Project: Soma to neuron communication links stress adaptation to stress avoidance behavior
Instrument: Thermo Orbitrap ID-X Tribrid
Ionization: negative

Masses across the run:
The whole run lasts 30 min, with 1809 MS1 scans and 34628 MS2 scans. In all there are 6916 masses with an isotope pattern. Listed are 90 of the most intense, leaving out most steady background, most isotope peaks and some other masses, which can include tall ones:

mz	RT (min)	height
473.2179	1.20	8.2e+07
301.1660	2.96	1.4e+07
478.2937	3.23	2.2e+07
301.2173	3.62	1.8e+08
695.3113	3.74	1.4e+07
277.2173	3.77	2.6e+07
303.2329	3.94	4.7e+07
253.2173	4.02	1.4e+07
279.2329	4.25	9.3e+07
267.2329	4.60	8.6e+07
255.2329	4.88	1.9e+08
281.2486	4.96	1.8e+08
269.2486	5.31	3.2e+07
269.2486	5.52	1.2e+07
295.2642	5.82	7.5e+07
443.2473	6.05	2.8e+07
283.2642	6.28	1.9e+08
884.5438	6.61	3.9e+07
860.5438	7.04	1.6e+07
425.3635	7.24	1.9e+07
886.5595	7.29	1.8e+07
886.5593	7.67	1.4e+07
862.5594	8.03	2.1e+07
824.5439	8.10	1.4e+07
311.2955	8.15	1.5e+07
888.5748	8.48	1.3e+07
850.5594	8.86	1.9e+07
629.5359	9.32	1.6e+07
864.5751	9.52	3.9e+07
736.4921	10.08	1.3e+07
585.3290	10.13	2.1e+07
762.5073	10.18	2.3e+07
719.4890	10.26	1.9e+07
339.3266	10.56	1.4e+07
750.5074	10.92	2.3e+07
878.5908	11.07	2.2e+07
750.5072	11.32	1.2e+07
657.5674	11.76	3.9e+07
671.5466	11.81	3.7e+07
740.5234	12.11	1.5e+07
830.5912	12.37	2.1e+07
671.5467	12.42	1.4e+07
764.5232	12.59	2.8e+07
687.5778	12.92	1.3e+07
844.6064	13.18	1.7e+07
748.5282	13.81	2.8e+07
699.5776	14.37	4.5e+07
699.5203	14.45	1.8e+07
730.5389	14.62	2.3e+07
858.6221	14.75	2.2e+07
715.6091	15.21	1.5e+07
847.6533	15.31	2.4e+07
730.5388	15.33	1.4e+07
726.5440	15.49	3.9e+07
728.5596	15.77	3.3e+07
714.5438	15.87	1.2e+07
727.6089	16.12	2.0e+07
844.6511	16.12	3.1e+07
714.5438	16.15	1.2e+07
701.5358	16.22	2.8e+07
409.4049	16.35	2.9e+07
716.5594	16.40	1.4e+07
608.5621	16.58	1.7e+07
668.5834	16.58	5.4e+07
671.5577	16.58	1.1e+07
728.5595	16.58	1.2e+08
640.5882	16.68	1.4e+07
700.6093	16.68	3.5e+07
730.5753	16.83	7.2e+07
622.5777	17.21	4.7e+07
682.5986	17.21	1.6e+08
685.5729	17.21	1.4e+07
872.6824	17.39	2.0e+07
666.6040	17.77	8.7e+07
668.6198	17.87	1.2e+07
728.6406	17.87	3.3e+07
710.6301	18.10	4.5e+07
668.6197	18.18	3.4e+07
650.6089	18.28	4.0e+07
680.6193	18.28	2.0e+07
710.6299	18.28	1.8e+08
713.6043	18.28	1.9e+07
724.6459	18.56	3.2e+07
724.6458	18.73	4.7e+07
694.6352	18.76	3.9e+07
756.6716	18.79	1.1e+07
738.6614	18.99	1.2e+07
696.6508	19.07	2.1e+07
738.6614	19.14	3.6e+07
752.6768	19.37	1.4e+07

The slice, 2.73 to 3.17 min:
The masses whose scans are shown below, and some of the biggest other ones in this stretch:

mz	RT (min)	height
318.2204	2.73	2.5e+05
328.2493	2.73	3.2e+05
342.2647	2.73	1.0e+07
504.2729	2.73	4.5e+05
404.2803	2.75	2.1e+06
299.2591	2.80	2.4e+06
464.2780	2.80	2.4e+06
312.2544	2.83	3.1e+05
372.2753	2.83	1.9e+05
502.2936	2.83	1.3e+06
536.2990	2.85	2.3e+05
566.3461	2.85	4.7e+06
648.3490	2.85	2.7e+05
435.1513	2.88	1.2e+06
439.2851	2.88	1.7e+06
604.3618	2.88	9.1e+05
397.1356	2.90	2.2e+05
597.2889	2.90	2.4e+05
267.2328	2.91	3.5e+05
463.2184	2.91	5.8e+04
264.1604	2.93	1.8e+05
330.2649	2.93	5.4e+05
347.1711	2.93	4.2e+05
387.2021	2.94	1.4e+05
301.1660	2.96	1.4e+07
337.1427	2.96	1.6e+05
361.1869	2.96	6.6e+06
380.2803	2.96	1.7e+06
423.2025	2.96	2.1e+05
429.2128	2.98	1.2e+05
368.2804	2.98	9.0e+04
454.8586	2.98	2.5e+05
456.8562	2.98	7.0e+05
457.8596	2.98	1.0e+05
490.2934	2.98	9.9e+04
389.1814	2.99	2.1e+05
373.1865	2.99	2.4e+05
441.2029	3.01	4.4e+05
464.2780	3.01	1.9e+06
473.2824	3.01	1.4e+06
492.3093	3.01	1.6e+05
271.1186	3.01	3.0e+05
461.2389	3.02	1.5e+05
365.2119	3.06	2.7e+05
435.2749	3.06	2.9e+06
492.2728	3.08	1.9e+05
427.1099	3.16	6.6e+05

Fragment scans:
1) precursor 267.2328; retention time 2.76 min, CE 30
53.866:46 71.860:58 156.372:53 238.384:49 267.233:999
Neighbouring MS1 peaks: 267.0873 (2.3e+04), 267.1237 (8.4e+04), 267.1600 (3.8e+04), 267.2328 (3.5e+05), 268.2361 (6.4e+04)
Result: Ion formula C17H31O2-; adduct and structure open. This scan alone may not settle the call.

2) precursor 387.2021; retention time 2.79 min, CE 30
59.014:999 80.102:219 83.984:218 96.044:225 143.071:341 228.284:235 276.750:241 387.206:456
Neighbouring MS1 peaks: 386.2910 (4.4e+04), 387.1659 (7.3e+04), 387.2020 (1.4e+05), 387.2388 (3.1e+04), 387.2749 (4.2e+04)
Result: Ion formula C19H31O8-; adduct and structure open. This scan alone may not settle the call. The spectrum may be mixed.
Peaks:
59.014: C2H3O2-
143.071: C7H11O3-
387.206: C19H31O8- (precursor)

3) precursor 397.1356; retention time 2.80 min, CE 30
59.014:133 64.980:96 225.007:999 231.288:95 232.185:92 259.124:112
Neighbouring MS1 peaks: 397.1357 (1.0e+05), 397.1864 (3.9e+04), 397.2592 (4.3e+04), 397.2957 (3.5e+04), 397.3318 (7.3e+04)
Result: Candidate ion formulas, none certain: C19H26ClN2O3S-, score 0.13. The spectrum may be mixed.

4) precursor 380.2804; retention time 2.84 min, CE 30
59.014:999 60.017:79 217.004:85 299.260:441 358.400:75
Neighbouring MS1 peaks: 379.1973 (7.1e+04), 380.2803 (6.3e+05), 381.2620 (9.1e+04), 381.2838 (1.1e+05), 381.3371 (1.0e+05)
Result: Ion formula C22H38NO4-; adduct and structure open.
Peaks:
59.014: C2H3O2-
299.260: C18H35O3- (loss of C4H3NO)

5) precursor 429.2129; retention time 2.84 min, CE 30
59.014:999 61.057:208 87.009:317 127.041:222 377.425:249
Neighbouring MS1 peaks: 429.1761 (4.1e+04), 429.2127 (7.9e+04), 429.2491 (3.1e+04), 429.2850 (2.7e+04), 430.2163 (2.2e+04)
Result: Best ion formula, uncertain: C21H33O9-. This scan alone may not settle the call. The spectrum may be mixed.
Peaks:
59.014: C2H3O2-
87.009: C3H3O3-

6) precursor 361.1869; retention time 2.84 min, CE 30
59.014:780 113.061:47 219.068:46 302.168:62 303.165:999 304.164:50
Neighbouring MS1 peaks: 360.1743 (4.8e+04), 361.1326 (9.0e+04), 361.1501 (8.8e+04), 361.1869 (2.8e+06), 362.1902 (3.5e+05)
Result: Best ion formula, uncertain: C17H29O8-. This ion alone may not settle the call. Much of the strong signal is not assigned to this ion.

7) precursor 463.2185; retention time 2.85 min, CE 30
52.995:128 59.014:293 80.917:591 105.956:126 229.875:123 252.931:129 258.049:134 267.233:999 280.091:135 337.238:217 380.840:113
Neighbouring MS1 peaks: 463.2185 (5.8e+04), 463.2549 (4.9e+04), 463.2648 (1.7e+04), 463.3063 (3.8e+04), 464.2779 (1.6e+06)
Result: Ion formula C21H35O11-; adduct and structure open. This ion alone may not settle the call.
Peaks:
59.014: C2H3O2-
267.233: C17H31O2- (loss of C4H4O9)

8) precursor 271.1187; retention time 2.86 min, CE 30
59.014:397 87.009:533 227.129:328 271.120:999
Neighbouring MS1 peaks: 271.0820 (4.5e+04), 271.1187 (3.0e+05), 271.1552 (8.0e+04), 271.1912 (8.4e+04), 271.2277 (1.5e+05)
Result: Ion formula C13H19O6-; adduct and structure open.
Peaks:
59.014: C2H3O2-
87.009: C3H3O3- (loss of C10H16O3)
227.129: C12H19O4- (loss of CO2)
271.120: C13H19O6- (precursor)

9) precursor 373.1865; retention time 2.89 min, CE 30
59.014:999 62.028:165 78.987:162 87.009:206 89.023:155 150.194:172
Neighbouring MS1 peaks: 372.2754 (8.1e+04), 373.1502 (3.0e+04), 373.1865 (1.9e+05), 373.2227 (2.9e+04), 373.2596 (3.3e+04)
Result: Ion formula C18H29O8-; adduct and structure open.
Peaks:
59.014: C2H3O2-
87.009: C3H3O3-

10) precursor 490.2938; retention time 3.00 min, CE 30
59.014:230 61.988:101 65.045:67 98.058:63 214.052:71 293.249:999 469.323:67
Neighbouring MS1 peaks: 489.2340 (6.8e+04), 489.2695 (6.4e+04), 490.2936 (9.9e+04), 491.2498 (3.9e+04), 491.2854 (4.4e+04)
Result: Candidate ion formulas, none certain: C24H45NO7P-, score 0.85. If C24H45NO7P-: assigned ions: 293.249 C19H33O2-, 214.052 C12H8NO3-, 59.014 C2H3O2-.

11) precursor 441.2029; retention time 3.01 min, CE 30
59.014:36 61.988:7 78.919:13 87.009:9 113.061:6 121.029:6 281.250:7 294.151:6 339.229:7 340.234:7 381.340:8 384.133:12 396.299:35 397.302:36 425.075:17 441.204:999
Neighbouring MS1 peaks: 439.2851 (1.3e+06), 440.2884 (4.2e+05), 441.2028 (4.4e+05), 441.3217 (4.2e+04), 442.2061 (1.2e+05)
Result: No annotation.

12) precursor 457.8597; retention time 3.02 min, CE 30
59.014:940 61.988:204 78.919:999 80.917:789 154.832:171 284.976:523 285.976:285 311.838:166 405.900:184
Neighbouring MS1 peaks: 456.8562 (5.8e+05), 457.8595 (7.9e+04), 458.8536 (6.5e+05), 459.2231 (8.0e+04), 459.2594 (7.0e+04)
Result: Reads as inorganic or metal-containing ion. The spectrum may be mixed.

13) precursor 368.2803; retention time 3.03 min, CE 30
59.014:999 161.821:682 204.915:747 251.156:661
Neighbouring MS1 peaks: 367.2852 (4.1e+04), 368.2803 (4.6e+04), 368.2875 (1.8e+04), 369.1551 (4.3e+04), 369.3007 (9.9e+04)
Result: Ion formula C21H38NO4-; adduct and structure open.

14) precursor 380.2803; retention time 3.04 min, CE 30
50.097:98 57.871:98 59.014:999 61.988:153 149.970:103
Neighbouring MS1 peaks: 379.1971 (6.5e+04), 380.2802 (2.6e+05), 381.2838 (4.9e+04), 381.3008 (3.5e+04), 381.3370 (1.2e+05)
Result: Ion formula C22H38NO4-; adduct and structure open.
Peaks:
59.014: C2H3O2-

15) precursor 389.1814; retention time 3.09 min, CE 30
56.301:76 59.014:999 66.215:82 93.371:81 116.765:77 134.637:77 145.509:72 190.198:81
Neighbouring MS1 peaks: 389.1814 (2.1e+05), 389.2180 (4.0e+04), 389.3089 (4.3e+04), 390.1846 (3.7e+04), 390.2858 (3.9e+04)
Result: Ion formula C18H29O9-; adduct and structure open. This scan alone may not settle the call.
Peaks:
59.014: C2H3O2-

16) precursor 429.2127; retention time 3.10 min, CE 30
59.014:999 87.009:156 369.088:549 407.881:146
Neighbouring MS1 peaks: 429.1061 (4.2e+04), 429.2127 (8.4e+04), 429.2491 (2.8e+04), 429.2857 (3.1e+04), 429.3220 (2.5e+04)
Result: Best ion formula, uncertain: C21H33O9-. This scan alone may not settle the call. The spectrum may be mixed.
Peaks:
59.014: C2H3O2-
87.009: C3H3O3-

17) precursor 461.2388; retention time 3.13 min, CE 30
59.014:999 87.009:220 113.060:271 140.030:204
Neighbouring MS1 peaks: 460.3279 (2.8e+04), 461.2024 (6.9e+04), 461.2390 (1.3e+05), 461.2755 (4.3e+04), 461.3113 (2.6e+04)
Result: Ion formula C22H37O10-; adduct and structure open.
Peaks:
59.014: C2H3O2-
87.009: C3H3O3-
113.060: C6H9O2-

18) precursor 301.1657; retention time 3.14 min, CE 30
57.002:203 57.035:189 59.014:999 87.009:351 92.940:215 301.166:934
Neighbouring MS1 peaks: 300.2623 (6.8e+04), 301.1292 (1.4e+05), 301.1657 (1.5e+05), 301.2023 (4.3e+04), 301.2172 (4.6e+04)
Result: This mass peaks at the same time as that of scan 6, and together they fit one molecule, C15H26O6, as [M+CH3COO]- there and [M-H]- here. So this ion is probably C15H25O6-.
Peaks:
57.035: C3H5O-
59.014: C2H3O2-
87.009: C3H3O3-
301.166: C15H25O6- (precursor)

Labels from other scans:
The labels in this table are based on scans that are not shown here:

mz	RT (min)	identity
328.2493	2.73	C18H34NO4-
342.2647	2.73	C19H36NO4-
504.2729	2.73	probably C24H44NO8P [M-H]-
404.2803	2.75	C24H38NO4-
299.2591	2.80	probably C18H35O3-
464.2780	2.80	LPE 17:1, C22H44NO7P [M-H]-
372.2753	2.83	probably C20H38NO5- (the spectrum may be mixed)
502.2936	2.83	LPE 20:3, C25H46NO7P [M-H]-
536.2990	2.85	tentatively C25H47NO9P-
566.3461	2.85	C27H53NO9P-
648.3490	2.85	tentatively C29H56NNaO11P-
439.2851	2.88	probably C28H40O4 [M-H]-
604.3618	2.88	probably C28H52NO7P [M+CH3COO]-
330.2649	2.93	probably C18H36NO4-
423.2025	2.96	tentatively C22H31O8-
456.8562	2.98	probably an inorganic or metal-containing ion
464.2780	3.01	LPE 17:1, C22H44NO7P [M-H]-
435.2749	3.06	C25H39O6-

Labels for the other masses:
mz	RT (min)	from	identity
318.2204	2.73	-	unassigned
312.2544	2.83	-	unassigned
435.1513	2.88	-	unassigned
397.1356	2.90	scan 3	unassigned
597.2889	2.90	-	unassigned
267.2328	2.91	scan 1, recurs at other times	probably C17H31O2- (perhaps background, or a peak's tail)
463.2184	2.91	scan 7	probably C21H35O11-
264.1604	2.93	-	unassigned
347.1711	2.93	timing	probably [M+HCOO]- of the molecule that gives 301.1660 (C15H26O6)
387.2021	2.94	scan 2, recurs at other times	probably C19H31O8- (the spectrum may be mixed) (perhaps background, or a peak's tail)
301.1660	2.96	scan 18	C15H25O6-, which with 347.1711 and 337.1427 fits [M-H]- of C15H26O6
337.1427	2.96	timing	probably [M+Cl]- of the molecule that gives 301.1660 (C15H26O6)
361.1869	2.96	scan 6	tentatively C17H29O8- (the spectrum may be mixed)
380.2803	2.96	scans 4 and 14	C22H38NO4-
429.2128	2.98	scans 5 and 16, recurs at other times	tentatively C21H33O9- (the spectrum may be mixed) (perhaps background, or a peak's tail)
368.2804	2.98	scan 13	probably C21H38NO4-
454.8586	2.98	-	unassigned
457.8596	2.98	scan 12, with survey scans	probably an isotope peak of 456.8562
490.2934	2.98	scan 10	unassigned
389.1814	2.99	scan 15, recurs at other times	probably C18H29O9- (perhaps background, or a peak's tail)
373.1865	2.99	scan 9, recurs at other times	C18H29O8- (perhaps background, or a peak's tail)
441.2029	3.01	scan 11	unassigned
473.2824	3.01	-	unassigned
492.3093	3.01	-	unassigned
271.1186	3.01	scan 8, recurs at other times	C13H19O6- (perhaps background, or a peak's tail)
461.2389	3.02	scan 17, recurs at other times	C22H37O10- (perhaps background, or a peak's tail)
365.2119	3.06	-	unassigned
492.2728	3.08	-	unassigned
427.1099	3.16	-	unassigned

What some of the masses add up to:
- At 2.96 min, 3 masses probably come from one molecule, C15H26O6: 301.1660 [M-H]-, 347.1711 [M+HCOO]- and 337.1427 [M+Cl]-.